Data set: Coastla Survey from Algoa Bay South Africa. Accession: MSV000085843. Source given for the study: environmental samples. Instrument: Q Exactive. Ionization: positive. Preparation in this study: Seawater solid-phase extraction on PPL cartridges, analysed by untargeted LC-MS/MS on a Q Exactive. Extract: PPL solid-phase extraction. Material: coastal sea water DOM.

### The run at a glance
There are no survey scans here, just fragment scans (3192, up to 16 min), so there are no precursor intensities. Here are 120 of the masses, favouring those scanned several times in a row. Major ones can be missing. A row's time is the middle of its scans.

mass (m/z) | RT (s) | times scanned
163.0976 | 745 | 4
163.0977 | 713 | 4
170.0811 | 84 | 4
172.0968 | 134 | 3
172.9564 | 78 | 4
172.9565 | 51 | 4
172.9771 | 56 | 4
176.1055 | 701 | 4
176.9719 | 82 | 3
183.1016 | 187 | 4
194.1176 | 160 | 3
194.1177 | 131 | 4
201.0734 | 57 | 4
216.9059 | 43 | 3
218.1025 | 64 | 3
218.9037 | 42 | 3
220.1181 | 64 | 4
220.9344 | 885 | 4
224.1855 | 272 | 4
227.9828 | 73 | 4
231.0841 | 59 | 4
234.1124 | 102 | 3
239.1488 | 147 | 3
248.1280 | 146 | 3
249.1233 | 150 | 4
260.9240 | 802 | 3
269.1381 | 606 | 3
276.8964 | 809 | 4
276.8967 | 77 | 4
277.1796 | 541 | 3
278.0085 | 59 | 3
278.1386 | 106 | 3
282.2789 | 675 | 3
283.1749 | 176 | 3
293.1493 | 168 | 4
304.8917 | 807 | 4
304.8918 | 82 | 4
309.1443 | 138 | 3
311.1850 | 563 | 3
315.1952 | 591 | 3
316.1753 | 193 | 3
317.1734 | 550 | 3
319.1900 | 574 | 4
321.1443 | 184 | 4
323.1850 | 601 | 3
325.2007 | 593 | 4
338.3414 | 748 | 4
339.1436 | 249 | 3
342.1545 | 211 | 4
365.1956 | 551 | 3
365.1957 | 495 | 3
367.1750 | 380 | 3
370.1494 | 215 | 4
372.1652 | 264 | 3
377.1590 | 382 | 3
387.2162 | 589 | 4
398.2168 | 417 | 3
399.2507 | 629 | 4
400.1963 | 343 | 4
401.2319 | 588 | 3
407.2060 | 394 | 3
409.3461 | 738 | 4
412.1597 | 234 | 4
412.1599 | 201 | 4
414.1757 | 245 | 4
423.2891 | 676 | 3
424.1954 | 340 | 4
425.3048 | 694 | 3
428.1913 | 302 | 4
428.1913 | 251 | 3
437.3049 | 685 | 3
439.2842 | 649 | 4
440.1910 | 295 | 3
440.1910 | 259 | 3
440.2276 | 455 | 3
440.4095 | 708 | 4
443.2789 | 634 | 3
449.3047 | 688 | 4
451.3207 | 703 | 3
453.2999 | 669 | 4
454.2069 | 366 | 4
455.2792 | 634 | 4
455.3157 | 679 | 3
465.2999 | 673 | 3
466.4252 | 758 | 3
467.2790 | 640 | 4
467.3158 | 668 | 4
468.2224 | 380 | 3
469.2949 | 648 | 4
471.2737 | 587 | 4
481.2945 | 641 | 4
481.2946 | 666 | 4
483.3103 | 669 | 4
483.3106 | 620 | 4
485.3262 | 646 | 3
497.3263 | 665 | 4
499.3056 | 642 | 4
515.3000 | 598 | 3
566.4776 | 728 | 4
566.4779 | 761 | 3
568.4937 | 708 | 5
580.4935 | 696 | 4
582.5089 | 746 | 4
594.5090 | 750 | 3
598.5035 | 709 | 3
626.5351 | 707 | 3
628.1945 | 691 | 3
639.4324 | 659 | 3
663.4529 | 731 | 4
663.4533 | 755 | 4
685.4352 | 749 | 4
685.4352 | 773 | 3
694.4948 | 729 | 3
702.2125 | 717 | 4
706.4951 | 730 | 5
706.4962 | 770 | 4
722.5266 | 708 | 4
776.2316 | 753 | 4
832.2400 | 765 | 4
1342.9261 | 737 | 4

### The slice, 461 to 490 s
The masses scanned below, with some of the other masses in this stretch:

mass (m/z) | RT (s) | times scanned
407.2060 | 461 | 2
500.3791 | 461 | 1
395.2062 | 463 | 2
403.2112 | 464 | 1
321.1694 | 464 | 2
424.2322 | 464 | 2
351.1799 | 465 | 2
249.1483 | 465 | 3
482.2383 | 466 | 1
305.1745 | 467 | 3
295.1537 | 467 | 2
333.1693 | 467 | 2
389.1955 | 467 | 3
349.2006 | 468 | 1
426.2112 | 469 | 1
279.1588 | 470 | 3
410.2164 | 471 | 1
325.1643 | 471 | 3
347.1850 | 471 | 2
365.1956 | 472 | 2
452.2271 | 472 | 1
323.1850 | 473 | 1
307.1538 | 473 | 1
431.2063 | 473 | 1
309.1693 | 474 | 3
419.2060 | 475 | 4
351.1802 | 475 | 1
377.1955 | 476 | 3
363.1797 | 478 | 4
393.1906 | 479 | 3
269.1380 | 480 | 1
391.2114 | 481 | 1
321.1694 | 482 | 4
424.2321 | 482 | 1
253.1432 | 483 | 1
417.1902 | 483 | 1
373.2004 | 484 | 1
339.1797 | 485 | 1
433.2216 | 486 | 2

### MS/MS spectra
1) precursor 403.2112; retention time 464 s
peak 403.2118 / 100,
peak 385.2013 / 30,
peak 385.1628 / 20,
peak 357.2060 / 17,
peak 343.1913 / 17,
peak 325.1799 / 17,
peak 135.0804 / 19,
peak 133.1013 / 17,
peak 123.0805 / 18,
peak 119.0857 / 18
Ion formula C23H31O6+; adduct and structure open. (p = 1.00).
Peaks:
- 403.2118 precursor
- 385.2013 C23H29O5+ loss of H2O
- 357.2060 C22H29O4+ loss of CH2O2
- 343.1913 C21H27O4+ loss of C2H4O2
- 325.1799 C21H25O3+ loss of C2H6O3
- 119.0857 C9H11+

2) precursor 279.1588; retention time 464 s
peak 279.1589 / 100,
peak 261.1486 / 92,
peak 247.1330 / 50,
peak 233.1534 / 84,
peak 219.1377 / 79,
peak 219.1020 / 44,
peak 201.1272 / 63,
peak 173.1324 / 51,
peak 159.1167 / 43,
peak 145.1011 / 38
Ion C16H23O4+, likely [M+H]+ of C16H22O4; structure open. (p = 0.90).
Peaks:
- 279.1589 precursor
- 261.1486 C16H21O3+ loss of H2O
- 247.1330 C15H19O3+ loss of CH4O
- 233.1534 C15H21O2+ loss of CH2O2
- 219.1377 C14H19O2+ loss of C2H4O2
- 219.1020 C13H15O3+ loss of C3H8O
- 201.1272 C14H17O+ loss of C2H6O3
- 173.1324 C13H17+

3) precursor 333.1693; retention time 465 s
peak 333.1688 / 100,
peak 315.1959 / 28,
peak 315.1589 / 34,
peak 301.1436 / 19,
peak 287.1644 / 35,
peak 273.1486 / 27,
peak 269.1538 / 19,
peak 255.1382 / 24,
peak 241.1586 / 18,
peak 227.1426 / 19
Ion formula C19H25O5+; adduct and structure open. (p = 1.00).
Peaks:
- 333.1688 precursor
- 315.1589 C19H23O4+ loss of H2O
- 301.1436 C18H21O4+ loss of CH4O
- 287.1644 C18H23O3+ loss of CH2O2
- 273.1486 C17H21O3+ loss of C2H4O2
- 269.1538 C18H21O2+ loss of CH2O2 + H2O
- 255.1382 C17H19O2+ loss of C2H6O3
- 241.1586 C17H21O+ loss of C2H4O4
- 227.1426 C16H19O+

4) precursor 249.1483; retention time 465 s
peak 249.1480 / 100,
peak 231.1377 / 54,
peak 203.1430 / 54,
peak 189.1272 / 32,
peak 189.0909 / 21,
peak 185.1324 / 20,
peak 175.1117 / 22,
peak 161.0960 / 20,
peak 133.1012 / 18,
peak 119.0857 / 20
Ion formula C15H21O3+; adduct and structure open. (p = 1.00). Likely class: Prenol lipids.
Peaks:
- 249.1480 precursor
- 231.1377 C15H19O2+ loss of H2O
- 203.1430 C14H19O+ loss of CH2O2
- 189.1272 C13H17O+ loss of C2H4O2
- 189.0909 C12H13O2+ loss of C3H8O
- 185.1324 C14H17+ loss of CH2O2 + H2O
- 119.0857 C9H11+

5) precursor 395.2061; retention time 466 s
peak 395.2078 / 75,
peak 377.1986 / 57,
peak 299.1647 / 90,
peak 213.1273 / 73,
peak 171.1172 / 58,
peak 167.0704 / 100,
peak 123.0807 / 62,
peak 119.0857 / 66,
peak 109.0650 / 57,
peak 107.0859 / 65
Ion C21H31O7+, likely [M+H]+ of C21H30O7; structure open. (p = 0.71).
Peaks:
- 395.2078 precursor
- 299.1647 C19H23O3+
- 213.1273 C15H17O+
- 171.1172 C13H15+
- 167.0704 C9H11O3+
- 119.0857 C9H11+
- 109.0650 C7H9O+
- 107.0859 C8H11+

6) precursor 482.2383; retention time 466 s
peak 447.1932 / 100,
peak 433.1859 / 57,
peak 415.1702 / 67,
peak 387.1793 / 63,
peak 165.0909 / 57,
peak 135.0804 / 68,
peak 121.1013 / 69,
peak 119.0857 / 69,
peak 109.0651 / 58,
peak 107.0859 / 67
Ion formula C24H36NO9+; adduct and structure open. (p = 0.98).
Peaks:
- 433.1859 C23H29O8+
- 387.1793 C22H27O6+
- 165.0909 C10H13O2+
- 119.0857 C9H11+
- 109.0651 C7H9O+
- 107.0859 C8H11+

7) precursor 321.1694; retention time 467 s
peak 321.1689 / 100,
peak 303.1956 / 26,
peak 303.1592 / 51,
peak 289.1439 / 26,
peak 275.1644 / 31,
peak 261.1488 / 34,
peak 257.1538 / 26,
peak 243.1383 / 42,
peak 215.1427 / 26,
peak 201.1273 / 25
Ion C18H25O5+, likely [M+H]+ of C18H24O5; structure open. (p = 0.88).
Peaks:
- 321.1689 precursor
- 303.1592 C18H23O4+ loss of H2O
- 289.1439 C17H21O4+ loss of CH4O
- 275.1644 C17H23O3+ loss of CH2O2
- 261.1488 C16H21O3+ loss of C2H4O2
- 257.1538 C17H21O2+ loss of CH2O2 + H2O
- 243.1383 C16H19O2+ loss of C2H6O3
- 215.1427 C15H19O+
- 201.1273 C14H17O+

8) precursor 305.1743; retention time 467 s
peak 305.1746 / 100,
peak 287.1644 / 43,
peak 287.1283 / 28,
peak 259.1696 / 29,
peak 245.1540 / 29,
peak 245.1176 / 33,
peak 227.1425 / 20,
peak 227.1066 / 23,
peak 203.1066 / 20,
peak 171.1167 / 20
Ion formula C18H25O4+; adduct and structure open. (p = 1.00).
Peaks:
- 305.1746 precursor
- 287.1644 C18H23O3+ loss of H2O
- 259.1696 C17H23O2+ loss of CH2O2
- 245.1540 C16H21O2+ loss of C2H4O2
- 245.1176 C15H17O3+ loss of C3H8O
- 227.1425 C16H19O+ loss of C2H6O3
- 227.1066 C15H15O2+
- 203.1066 C13H15O2+
- 171.1167 C13H15+

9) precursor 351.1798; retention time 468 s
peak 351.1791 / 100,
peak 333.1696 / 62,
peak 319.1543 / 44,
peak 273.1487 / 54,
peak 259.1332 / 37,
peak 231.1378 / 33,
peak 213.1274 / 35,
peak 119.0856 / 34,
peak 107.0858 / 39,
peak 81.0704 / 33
Ion C19H27O6+, likely [M+H]+ of C19H26O6; structure open. (p = 0.89).
Peaks:
- 351.1791 precursor
- 333.1696 C19H25O5+ loss of H2O
- 319.1543 C18H23O5+ loss of CH4O
- 273.1487 C17H21O3+ loss of C2H6O3
- 259.1332 C16H19O3+ loss of C3H8O3
- 231.1378 C15H19O2+
- 213.1274 C15H17O+
- 119.0856 C9H11+
- 107.0858 C8H11+
- 81.0704 C6H9+

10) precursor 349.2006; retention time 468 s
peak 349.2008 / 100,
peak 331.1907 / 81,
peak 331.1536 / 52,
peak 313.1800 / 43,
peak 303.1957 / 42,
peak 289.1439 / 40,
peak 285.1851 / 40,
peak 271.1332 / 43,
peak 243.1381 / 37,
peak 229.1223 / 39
Ion C20H29O5+, likely [M+H]+ of C20H28O5; structure open. (p = 0.83).
Candidates for C20H28O5 [M+H]+, with the chance of each:
- CC(C)C12C=C3C(O)CC4C5(C)CCC(OC5=O)C4(C)C3(CC1)OO2 6%
- Tricholomalide A, C=C1COC2C3C(=O)CC(C(C)C)C3(C)CC3OC(=O)CC3(C)C12O 6%
- something else 88%
Peaks:
- 349.2008 precursor
- 331.1907 C20H27O4+ loss of H2O
- 313.1800 C20H25O3+ loss of 2 H2O
- 303.1957 C19H27O3+ loss of CH2O2
- 289.1439 C17H21O4+ loss of C3H8O
- 285.1851 C19H25O2+ loss of CH2O2 + H2O
- 271.1332 C17H19O3+
- 243.1381 C16H19O2+
- 229.1223 C15H17O2+

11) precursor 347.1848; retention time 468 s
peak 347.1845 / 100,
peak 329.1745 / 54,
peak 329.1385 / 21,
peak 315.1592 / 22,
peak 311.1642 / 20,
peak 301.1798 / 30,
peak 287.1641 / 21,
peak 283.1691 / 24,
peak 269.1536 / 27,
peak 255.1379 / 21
Ion formula C20H27O5+; adduct and structure open. (p = 1.00).
Peaks:
- 347.1845 precursor
- 329.1745 C20H25O4+ loss of H2O
- 315.1592 C19H23O4+ loss of CH4O
- 311.1642 C20H23O3+ loss of 2 H2O
- 301.1798 C19H25O3+ loss of CH2O2
- 287.1641 C18H23O3+ loss of C2H4O2
- 283.1691 C19H23O2+ loss of CH2O2 + H2O
- 269.1536 C18H21O2+ loss of C2H6O3
- 255.1379 C17H19O2+ loss of C3H8O3

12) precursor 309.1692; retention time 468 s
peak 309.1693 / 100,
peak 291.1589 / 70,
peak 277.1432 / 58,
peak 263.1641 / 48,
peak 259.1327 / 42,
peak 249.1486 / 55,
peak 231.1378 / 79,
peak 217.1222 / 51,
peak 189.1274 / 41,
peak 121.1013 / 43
Ion formula C17H25O5+; adduct and structure open. (p = 1.00).
Peaks:
- 309.1693 precursor
- 291.1589 C17H23O4+ loss of H2O
- 277.1432 C16H21O4+ loss of CH4O
- 263.1641 C16H23O3+ loss of CH2O2
- 259.1327 C16H19O3+
- 249.1486 C15H21O3+ loss of C2H4O2
- 231.1378 C15H19O2+ loss of C2H6O3
- 217.1222 C14H17O2+ loss of C3H8O3
- 189.1274 C13H17O+

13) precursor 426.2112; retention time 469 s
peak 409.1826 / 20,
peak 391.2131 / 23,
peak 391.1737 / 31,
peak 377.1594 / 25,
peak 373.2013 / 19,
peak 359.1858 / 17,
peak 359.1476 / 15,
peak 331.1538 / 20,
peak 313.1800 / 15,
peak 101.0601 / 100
Ion C21H32NO8+, likely [M+NH4]+ of C21H28O8; structure open. (p = 0.94).
Peaks:
- 377.1594 C20H25O7+
- 331.1538 C19H23O5+
- 313.1800 C20H25O3+
- 101.0601 C5H9O2+

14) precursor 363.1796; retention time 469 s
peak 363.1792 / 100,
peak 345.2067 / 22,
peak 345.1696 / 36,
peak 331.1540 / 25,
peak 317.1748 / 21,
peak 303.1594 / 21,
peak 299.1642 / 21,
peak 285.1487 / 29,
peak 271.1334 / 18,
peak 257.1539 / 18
Ion formula C20H27O6+; adduct and structure open. (p = 1.00).
Peaks:
- 363.1792 precursor
- 345.1696 C20H25O5+ loss of H2O
- 331.1540 C19H23O5+ loss of CH4O
- 317.1748 C19H25O4+ loss of CH2O2
- 303.1594 C18H23O4+ loss of C2H4O2
- 299.1642 C19H23O3+ loss of CH2O2 + H2O
- 285.1487 C18H21O3+ loss of C2H6O3
- 271.1334 C17H19O3+ loss of C3H8O3
- 257.1539 C17H21O2+

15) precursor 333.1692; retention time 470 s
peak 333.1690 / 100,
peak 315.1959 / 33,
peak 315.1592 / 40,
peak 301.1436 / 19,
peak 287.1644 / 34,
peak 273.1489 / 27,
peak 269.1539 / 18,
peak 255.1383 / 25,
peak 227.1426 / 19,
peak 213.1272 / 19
Ion formula C19H25O5+; adduct and structure open. (p = 1.00).
Peaks:
- 333.1690 precursor
- 315.1592 C19H23O4+ loss of H2O
- 301.1436 C18H21O4+ loss of CH4O
- 287.1644 C18H23O3+ loss of CH2O2
- 273.1489 C17H21O3+ loss of C2H4O2
- 269.1539 C18H21O2+ loss of CH2O2 + H2O
- 255.1383 C17H19O2+ loss of C2H6O3
- 227.1426 C16H19O+
- 213.1272 C15H17O+

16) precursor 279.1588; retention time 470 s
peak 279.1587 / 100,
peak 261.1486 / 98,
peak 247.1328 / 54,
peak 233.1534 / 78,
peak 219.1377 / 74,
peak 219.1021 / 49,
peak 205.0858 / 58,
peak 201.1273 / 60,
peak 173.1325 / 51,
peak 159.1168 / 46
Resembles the [M+H]+ spectrum of Damsin (C=C1C(=O)OC2C1CCC(C)C1CCC(=O)C12C, m/z 249.1485); the precursor differs by +CH2O. So [M+H]+ of C16H22O4. Treat the relationship as a lead only.
Peaks:
- 279.1587 precursor
- 261.1486 C16H21O3+ loss of H2O
- 233.1534 C15H21O2+ loss of CH2O2
- 219.1377 C14H19O2+ loss of C2H4O2
- 219.1021 C13H15O3+ loss of C3H8O
- 205.0858 C12H13O3+ loss of C4H10O
- 201.1273 C14H17O+ loss of C2H6O3

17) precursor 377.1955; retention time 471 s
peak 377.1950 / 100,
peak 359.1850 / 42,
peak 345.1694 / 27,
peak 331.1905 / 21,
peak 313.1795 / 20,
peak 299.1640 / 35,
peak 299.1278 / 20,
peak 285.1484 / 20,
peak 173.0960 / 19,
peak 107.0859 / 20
Ion C21H29O6+, likely [M+H]+ of C21H28O6; structure open. (p = 0.83). Likely class: Prenol lipids.
Candidates for C21H28O6 [M+H]+, with the chance of each:
- picrasin B, COC1=C(C)C2CC(=O)OC3CC4C(C)CC(O)C(=O)C4(C)C(C1=O)C32C 39%
- COC1=CC(C)C2CC3OC(=O)CC4C(C)C(O)C(=O)C(C2(C)C1=O)C34C 14%
- something else 47%
Peaks:
- 377.1950 precursor
- 359.1850 C21H27O5+ loss of H2O
- 345.1694 C20H25O5+ loss of CH4O
- 331.1905 C20H27O4+ loss of CH2O2
- 313.1795 C20H25O3+ loss of CH2O2 + H2O
- 299.1640 C19H23O3+ loss of C2H6O3
- 299.1278 C18H19O4+
- 285.1484 C18H21O3+ loss of C3H8O3
- 107.0859 C8H11+

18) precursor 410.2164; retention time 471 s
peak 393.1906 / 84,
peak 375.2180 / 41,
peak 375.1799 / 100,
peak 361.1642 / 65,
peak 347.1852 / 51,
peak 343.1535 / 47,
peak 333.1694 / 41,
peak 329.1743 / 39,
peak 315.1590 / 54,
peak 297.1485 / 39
Ion C21H32NO7+, likely [M+NH4]+ of C21H28O7; structure open. (p = 0.91).
Peaks:
- 393.1906 C21H29O7+ loss of NH3
- 375.1799 C21H27O6+ loss of H2O + NH3
- 361.1642 C20H25O6+
- 347.1852 C20H27O5+ loss of CH5NO2
- 343.1535 C20H23O5+
- 333.1694 C19H25O5+ loss of C2H7NO2
- 329.1743 C20H25O4+
- 315.1590 C19H23O4+
- 297.1485 C19H21O3+

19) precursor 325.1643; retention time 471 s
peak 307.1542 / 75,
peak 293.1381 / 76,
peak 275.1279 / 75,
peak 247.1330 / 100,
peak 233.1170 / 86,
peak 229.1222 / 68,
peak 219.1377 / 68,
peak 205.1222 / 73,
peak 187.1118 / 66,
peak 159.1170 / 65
Ion C17H25O6+, likely [M+H]+ of C17H24O6; structure open. (p = 0.80).
Peaks:
- 307.1542 C17H23O5+ loss of H2O
- 293.1381 C16H21O5+ loss of CH4O
- 275.1279 C16H19O4+
- 247.1330 C15H19O3+ loss of C2H6O3
- 233.1170 C14H17O3+ loss of C3H8O3
- 229.1222 C15H17O2+
- 219.1377 C14H19O2+
- 205.1222 C13H17O2+

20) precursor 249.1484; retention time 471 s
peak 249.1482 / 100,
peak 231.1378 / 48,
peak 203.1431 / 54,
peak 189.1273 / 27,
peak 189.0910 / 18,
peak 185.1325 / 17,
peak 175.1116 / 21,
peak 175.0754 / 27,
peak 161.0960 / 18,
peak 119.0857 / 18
Ion formula C15H21O3+; adduct and structure open. (p = 1.00). Likely class: Prenol lipids.
Peaks:
- 249.1482 precursor
- 231.1378 C15H19O2+ loss of H2O
- 203.1431 C14H19O+ loss of CH2O2
- 189.1273 C13H17O+ loss of C2H4O2
- 189.0910 C12H13O2+ loss of C3H8O
- 185.1325 C14H17+ loss of CH2O2 + H2O
- 175.0754 C11H11O2+ loss of C4H10O
- 119.0857 C9H11+

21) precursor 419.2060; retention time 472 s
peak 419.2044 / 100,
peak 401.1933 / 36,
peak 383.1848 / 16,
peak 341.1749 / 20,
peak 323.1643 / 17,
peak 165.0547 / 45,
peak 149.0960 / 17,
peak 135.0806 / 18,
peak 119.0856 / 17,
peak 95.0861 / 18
Ion formula C23H31O7+; adduct and structure open. (p = 0.99).
Peaks:
- 419.2044 precursor
- 383.1848 C23H27O5+ loss of 2 H2O
- 341.1749 C21H25O4+ loss of C2H6O3
- 323.1643 C21H23O3+
- 165.0547 C9H9O3+
- 119.0856 C9H11+
- 95.0861 C7H11+

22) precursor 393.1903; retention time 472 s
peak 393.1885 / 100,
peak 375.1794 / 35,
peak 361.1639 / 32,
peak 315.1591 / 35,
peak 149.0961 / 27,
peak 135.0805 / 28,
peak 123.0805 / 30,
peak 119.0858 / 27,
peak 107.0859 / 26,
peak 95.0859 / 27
Ion formula C21H29O7+; adduct and structure open. (p = 1.00).
Peaks:
- 393.1885 precursor
- 375.1794 C21H27O6+ loss of H2O
- 361.1639 C20H25O6+ loss of CH4O
- 315.1591 C19H23O4+ loss of C2H6O3
- 119.0858 C9H11+
- 107.0859 C8H11+
- 95.0859 C7H11+

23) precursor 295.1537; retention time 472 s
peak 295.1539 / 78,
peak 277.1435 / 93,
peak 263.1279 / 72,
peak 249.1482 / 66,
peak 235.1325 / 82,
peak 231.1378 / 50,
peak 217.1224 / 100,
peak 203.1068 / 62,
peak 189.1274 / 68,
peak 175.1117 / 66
Ion C16H23O5+, likely [M+H]+ of C16H22O5; structure open. (p = 0.87).
Peaks:
- 295.1539 precursor
- 277.1435 C16H21O4+ loss of H2O
- 263.1279 C15H19O4+ loss of CH4O
- 249.1482 C15H21O3+ loss of CH2O2
- 235.1325 C14H19O3+ loss of C2H4O2
- 231.1378 C15H19O2+ loss of CH2O2 + H2O
- 217.1224 C14H17O2+ loss of C2H6O3
- 203.1068 C13H15O2+ loss of C3H8O3
- 189.1274 C13H17O+

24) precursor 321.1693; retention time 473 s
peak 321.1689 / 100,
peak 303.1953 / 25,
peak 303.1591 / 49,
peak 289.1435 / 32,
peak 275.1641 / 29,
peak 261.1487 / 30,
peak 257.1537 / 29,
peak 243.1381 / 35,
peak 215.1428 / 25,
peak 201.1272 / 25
Ion C18H25O5+, likely [M+H]+ of C18H24O5; structure open. (p = 0.87).
Peaks:
- 321.1689 precursor
- 303.1591 C18H23O4+ loss of H2O
- 289.1435 C17H21O4+ loss of CH4O
- 275.1641 C17H23O3+ loss of CH2O2
- 261.1487 C16H21O3+ loss of C2H4O2
- 257.1537 C17H21O2+ loss of CH2O2 + H2O
- 243.1381 C16H19O2+ loss of C2H6O3
- 215.1428 C15H19O+
- 201.1272 C14H17O+

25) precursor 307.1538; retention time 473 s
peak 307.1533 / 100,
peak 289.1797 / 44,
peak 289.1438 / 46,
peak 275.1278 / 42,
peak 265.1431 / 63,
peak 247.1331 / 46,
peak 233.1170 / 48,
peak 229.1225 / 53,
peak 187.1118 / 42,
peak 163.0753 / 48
Ion formula C17H23O5+; adduct and structure open. (p = 1.00).
Peaks:
- 307.1533 precursor
- 289.1438 C17H21O4+ loss of H2O
- 275.1278 C16H19O4+ loss of CH4O
- 265.1431 C15H21O4+ loss of C2H2O
- 247.1331 C15H19O3+ loss of C2H4O2
- 233.1170 C14H17O3+ loss of C3H6O2
- 229.1225 C15H17O2+ loss of C2H6O3
- 163.0753 C10H11O2+

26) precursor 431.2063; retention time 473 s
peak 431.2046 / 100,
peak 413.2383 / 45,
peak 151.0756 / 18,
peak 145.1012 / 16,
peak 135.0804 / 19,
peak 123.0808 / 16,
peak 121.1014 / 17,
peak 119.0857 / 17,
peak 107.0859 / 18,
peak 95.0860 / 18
Ion formula C24H31O7+; adduct and structure open. (p = 0.99).
Peaks:
- 431.2046 precursor
- 151.0756 C9H11O2+
- 119.0857 C9H11+
- 107.0859 C8H11+
- 95.0860 C7H11+

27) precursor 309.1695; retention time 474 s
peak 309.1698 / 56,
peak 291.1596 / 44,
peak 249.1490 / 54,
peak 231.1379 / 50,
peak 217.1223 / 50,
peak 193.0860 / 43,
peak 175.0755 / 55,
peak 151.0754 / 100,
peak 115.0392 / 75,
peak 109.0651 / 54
Ion formula C17H25O5+; adduct and structure open. (p = 1.00).
Peaks:
- 309.1698 precursor
- 291.1596 C17H23O4+ loss of H2O
- 249.1490 C15H21O3+ loss of C2H4O2
- 231.1379 C15H19O2+ loss of C2H6O3
- 217.1223 C14H17O2+ loss of C3H8O3
- 193.0860 C11H13O3+
- 175.0755 C11H11O2+
- 151.0754 C9H11O2+
- 115.0392 C5H7O3+
- 109.0651 C7H9O+

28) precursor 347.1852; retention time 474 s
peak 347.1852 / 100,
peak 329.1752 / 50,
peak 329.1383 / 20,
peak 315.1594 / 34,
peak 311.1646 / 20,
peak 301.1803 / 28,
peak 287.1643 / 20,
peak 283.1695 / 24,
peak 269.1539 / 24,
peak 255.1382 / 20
Ion formula C20H27O5+; adduct and structure open. (p = 1.00).
Peaks:
- 347.1852 precursor
- 329.1752 C20H25O4+ loss of H2O
- 315.1594 C19H23O4+ loss of CH4O
- 311.1646 C20H23O3+ loss of 2 H2O
- 301.1803 C19H25O3+ loss of CH2O2
- 287.1643 C18H23O3+ loss of C2H4O2
- 283.1695 C19H23O2+ loss of CH2O2 + H2O
- 269.1539 C18H21O2+ loss of C2H6O3
- 255.1382 C17H19O2+ loss of C3H8O3

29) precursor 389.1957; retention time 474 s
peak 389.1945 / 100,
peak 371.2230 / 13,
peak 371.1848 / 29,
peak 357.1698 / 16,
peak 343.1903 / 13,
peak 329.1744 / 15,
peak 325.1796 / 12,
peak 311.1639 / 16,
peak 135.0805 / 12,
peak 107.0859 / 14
Ion formula C22H29O6+; adduct and structure open. (p = 1.00).
Peaks:
- 389.1945 precursor
- 371.1848 C22H27O5+ loss of H2O
- 357.1698 C21H25O5+ loss of CH4O
- 343.1903 C21H27O4+ loss of CH2O2
- 329.1744 C20H25O4+ loss of C2H4O2
- 325.1796 C21H25O3+ loss of CH2O2 + H2O
- 311.1639 C20H23O3+ loss of C2H6O3
- 107.0859 C8H11+

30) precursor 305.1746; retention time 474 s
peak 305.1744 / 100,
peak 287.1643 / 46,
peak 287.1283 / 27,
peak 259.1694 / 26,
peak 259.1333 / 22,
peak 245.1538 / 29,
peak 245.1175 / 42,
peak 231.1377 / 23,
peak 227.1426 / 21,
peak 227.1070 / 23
Ion formula C18H25O4+; adduct and structure open. (p = 1.00).
Peaks:
- 305.1744 precursor
- 287.1643 C18H23O3+ loss of H2O
- 259.1694 C17H23O2+ loss of CH2O2
- 259.1333 C16H19O3+ loss of C2H6O
- 245.1538 C16H21O2+ loss of C2H4O2
- 245.1175 C15H17O3+ loss of C3H8O
- 231.1377 C15H19O2+ loss of C3H6O2
- 227.1426 C16H19O+ loss of C2H6O3
- 227.1070 C15H15O2+

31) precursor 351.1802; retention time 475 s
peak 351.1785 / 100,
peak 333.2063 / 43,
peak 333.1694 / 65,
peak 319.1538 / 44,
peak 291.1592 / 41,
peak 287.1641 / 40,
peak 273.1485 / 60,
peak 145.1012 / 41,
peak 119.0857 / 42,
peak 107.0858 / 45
Ion C19H27O6+, likely [M+H]+ of C19H26O6; structure open. (p = 0.88).
Peaks:
- 351.1785 precursor
- 333.1694 C19H25O5+ loss of H2O
- 319.1538 C18H23O5+ loss of CH4O
- 291.1592 C17H23O4+ loss of C2H4O2
- 287.1641 C18H23O3+ loss of CH2O2 + H2O
- 273.1485 C17H21O3+ loss of C2H6O3
- 119.0857 C9H11+
- 107.0858 C8H11+

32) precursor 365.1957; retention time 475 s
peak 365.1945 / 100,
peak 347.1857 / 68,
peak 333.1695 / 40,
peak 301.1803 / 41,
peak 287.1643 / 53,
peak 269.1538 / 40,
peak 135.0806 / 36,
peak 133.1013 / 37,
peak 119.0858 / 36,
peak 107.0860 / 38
Ion C20H29O6+, likely [M+H]+ of C20H28O6; structure open. (p = 0.92).
Peaks:
- 365.1945 precursor
- 347.1857 C20H27O5+ loss of H2O
- 333.1695 C19H25O5+ loss of CH4O
- 301.1803 C19H25O3+ loss of CH2O2 + H2O
- 287.1643 C18H23O3+ loss of C2H6O3
- 269.1538 C18H21O2+
- 119.0858 C9H11+
- 107.0860 C8H11+

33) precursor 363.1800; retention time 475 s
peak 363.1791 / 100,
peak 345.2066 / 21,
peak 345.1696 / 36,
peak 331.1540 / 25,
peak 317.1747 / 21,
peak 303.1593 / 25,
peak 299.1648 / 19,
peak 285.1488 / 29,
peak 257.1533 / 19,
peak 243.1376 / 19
Ion C20H27O6+, likely [M+H]+ of C20H26O6; structure open. (p = 0.87).
Peaks:
- 363.1791 precursor
- 345.1696 C20H25O5+ loss of H2O
- 331.1540 C19H23O5+ loss of CH4O
- 317.1747 C19H25O4+ loss of CH2O2
- 303.1593 C18H23O4+ loss of C2H4O2
- 299.1648 C19H23O3+ loss of CH2O2 + H2O
- 285.1488 C18H21O3+ loss of C2H6O3
- 257.1533 C17H21O2+
- 243.1376 C16H19O2+

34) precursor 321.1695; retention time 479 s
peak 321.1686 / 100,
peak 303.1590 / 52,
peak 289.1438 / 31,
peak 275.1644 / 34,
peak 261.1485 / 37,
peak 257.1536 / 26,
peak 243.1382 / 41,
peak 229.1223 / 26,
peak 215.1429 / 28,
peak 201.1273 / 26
Ion C18H25O5+, likely [M+H]+ of C18H24O5; structure open. (p = 0.88).
Peaks:
- 321.1686 precursor
- 303.1590 C18H23O4+ loss of H2O
- 289.1438 C17H21O4+ loss of CH4O
- 275.1644 C17H23O3+ loss of CH2O2
- 261.1485 C16H21O3+ loss of C2H4O2
- 257.1536 C17H21O2+ loss of CH2O2 + H2O
- 243.1382 C16H19O2+ loss of C2H6O3
- 229.1223 C15H17O2+ loss of C3H8O3
- 215.1429 C15H19O+
- 201.1273 C14H17O+

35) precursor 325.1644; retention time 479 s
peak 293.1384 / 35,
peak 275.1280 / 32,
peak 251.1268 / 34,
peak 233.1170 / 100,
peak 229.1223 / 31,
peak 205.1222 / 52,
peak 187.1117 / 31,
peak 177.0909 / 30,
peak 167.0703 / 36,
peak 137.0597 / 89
Ion C17H25O6+, likely [M+H]+ of C17H24O6; structure open. (p = 0.85).
Peaks:
- 293.1384 C16H21O5+ loss of CH4O
- 275.1280 C16H19O4+
- 233.1170 C14H17O3+ loss of C3H8O3
- 229.1223 C15H17O2+
- 205.1222 C13H17O2+
- 177.0909 C11H13O2+
- 167.0703 C9H11O3+
- 137.0597 C8H9O2+

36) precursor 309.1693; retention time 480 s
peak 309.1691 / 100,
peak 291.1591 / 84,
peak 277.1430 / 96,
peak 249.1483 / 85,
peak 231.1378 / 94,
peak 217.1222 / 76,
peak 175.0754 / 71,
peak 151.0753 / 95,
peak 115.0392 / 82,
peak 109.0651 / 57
Ion formula C17H25O5+; adduct and structure open. (p = 0.99).
Peaks:
- 309.1691 precursor
- 291.1591 C17H23O4+ loss of H2O
- 277.1430 C16H21O4+ loss of CH4O
- 249.1483 C15H21O3+ loss of C2H4O2
- 231.1378 C15H19O2+ loss of C2H6O3
- 217.1222 C14H17O2+ loss of C3H8O3
- 175.0754 C11H11O2+
- 151.0753 C9H11O2+
- 115.0392 C5H7O3+
- 109.0651 C7H9O+

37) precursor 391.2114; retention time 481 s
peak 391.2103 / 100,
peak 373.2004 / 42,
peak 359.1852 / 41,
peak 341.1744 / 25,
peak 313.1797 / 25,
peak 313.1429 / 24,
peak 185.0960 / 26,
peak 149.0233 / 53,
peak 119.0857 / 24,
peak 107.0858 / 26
Ion formula C22H31O6+; adduct and structure open. (p = 1.00).
Peaks:
- 391.2103 precursor
- 373.2004 C22H29O5+ loss of H2O
- 359.1852 C21H27O5+ loss of CH4O
- 341.1744 C21H25O4+
- 313.1797 C20H25O3+ loss of C2H6O3
- 313.1429 C19H21O4+
- 185.0960 C13H13O+
- 149.0233 C8H5O3+
- 119.0857 C9H11+
- 107.0858 C8H11+

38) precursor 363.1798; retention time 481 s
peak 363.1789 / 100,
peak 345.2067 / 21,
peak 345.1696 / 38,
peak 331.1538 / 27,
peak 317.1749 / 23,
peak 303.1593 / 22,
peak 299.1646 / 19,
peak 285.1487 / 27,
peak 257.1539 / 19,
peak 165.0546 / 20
Ion C20H27O6+, likely [M+H]+ of C20H26O6; structure open. (p = 0.86).
Peaks:
- 363.1789 precursor
- 345.1696 C20H25O5+ loss of H2O
- 331.1538 C19H23O5+ loss of CH4O
- 317.1749 C19H25O4+ loss of CH2O2
- 303.1593 C18H23O4+ loss of C2H4O2
- 299.1646 C19H23O3+ loss of CH2O2 + H2O
- 285.1487 C18H21O3+ loss of C2H6O3
- 257.1539 C17H21O2+
- 165.0546 C9H9O3+

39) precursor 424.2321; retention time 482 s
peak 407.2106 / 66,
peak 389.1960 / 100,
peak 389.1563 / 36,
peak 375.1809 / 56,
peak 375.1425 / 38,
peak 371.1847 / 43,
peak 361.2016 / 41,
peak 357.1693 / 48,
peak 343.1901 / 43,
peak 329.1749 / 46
Ion C22H34NO7+, likely [M+NH4]+ of C22H30O7; structure open. (p = 0.97).
Peaks:
- 389.1960 C22H29O6+ loss of H2O + NH3
- 375.1809 C21H27O6+
- 371.1847 C22H27O5+ loss of 2 H2O + NH3
- 361.2016 C21H29O5+ loss of CH5NO2
- 357.1693 C21H25O5+
- 343.1901 C21H27O4+
- 329.1749 C20H25O4+

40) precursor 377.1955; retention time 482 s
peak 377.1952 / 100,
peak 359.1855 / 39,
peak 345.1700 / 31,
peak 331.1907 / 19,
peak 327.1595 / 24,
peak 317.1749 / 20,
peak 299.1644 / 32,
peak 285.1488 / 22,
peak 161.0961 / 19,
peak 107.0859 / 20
Ion C21H29O6+, likely [M+H]+ of C21H28O6; structure open. (p = 0.86). Likely class: Prenol lipids.
Peaks:
- 377.1952 precursor
- 359.1855 C21H27O5+ loss of H2O
- 345.1700 C20H25O5+ loss of CH4O
- 331.1907 C20H27O4+ loss of CH2O2
- 327.1595 C20H23O4+
- 317.1749 C19H25O4+ loss of C2H4O2
- 299.1644 C19H23O3+ loss of C2H6O3
- 285.1488 C18H21O3+ loss of C3H8O3
- 107.0859 C8H11+

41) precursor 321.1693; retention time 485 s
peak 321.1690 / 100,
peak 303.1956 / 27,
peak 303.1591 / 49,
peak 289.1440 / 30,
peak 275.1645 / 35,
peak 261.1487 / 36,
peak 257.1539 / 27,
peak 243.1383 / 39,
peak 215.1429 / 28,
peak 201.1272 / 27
Ion formula C18H25O5+; adduct and structure open. (p = 1.00).
Peaks:
- 321.1690 precursor
- 303.1591 C18H23O4+ loss of H2O
- 289.1440 C17H21O4+ loss of CH4O
- 275.1645 C17H23O3+ loss of CH2O2
- 261.1487 C16H21O3+ loss of C2H4O2
- 257.1539 C17H21O2+ loss of CH2O2 + H2O
- 243.1383 C16H19O2+ loss of C2H6O3
- 215.1429 C15H19O+
- 201.1272 C14H17O+

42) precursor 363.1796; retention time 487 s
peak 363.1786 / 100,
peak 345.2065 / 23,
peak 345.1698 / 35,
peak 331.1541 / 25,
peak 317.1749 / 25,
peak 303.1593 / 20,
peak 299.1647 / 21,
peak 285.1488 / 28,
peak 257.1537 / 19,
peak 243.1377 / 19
Ion formula C20H27O6+; adduct and structure open. (p = 1.00).
Peaks:
- 363.1786 precursor
- 345.1698 C20H25O5+ loss of H2O
- 331.1541 C19H23O5+ loss of CH4O
- 317.1749 C19H25O4+ loss of CH2O2
- 303.1593 C18H23O4+ loss of C2H4O2
- 299.1647 C19H23O3+ loss of CH2O2 + H2O
- 285.1488 C18H21O3+ loss of C2H6O3
- 257.1537 C17H21O2+
- 243.1377 C16H19O2+

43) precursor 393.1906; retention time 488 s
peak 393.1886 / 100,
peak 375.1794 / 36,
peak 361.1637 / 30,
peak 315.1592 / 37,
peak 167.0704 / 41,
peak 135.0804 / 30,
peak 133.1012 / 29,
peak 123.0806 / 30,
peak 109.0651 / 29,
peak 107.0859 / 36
Ion formula C21H29O7+; adduct and structure open. (p = 0.98).
Peaks:
- 393.1886 precursor
- 375.1794 C21H27O6+ loss of H2O
- 361.1637 C20H25O6+ loss of CH4O
- 315.1592 C19H23O4+ loss of C2H6O3
- 167.0704 C9H11O3+
- 109.0651 C7H9O+
- 107.0859 C8H11+

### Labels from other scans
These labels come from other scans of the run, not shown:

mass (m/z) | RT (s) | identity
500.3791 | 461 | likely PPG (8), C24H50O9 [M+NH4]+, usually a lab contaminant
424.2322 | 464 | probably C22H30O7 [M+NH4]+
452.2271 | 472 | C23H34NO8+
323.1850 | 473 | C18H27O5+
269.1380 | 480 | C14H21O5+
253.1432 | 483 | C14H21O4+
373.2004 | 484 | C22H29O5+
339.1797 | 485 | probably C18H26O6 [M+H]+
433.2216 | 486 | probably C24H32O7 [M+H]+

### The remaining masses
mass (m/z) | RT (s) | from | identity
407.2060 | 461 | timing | probably [M+H]+ of the molecule that gives 424.2322 (C22H30O7)
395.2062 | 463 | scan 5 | probably C21H30O7 [M+H]+
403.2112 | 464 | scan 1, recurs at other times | C23H31O6+ (perhaps background, or a peak's tail)
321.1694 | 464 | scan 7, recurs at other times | probably C18H24O5 [M+H]+ (perhaps background, or a peak's tail)
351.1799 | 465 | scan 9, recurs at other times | probably C19H26O6 [M+H]+ (perhaps background, or a peak's tail)
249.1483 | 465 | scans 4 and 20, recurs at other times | C15H21O3+ (perhaps background, or a peak's tail)
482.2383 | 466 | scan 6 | C24H36NO9+
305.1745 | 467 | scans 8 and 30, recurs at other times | C18H25O4+ (perhaps background, or a peak's tail)
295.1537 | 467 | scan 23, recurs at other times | probably C16H22O5 [M+H]+ (perhaps background, or a peak's tail)
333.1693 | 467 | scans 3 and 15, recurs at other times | C19H25O5+ (perhaps background, or a peak's tail)
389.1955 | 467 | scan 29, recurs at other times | C22H29O6+ (perhaps background, or a peak's tail)
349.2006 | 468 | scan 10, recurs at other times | probably C20H28O5 [M+H]+ (perhaps background, or a peak's tail)
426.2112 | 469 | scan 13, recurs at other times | probably C21H28O8 [M+NH4]+ (perhaps background, or a peak's tail)
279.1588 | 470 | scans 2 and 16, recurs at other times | probably C16H22O4 [M+H]+ (perhaps background, or a peak's tail)
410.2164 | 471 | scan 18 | probably C21H28O7 [M+NH4]+
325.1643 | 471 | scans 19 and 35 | probably C17H24O6 [M+H]+
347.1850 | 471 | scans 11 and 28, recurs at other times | C20H27O5+ (perhaps background, or a peak's tail)
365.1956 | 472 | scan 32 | probably C20H28O6 [M+H]+
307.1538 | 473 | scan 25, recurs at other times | C17H23O5+ (perhaps background, or a peak's tail)
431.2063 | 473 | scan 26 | C24H31O7+
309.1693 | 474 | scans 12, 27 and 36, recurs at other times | C17H25O5+ (perhaps background, or a peak's tail)
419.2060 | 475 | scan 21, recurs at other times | C23H31O7+ (perhaps background, or a peak's tail)
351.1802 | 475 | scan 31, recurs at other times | probably C19H26O6 [M+H]+ (perhaps background, or a peak's tail)
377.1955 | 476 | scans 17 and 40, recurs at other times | probably C21H28O6 [M+H]+ (perhaps background, or a peak's tail)
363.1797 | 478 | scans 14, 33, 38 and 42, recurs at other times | probably C20H26O6 [M+H]+ (perhaps background, or a peak's tail)
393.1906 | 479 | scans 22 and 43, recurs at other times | C21H29O7+ (perhaps background, or a peak's tail)
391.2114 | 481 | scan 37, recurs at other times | C22H31O6+ (perhaps background, or a peak's tail)
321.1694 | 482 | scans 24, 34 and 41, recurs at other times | probably C18H24O5 [M+H]+ (perhaps background, or a peak's tail)
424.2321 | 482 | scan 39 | probably C22H30O7 [M+NH4]+
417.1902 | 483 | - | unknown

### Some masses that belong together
- At 464 s, 2 masses probably come from one molecule, C22H30O7: 424.2322 [M+NH4]+ and 407.2060 [M+H]+.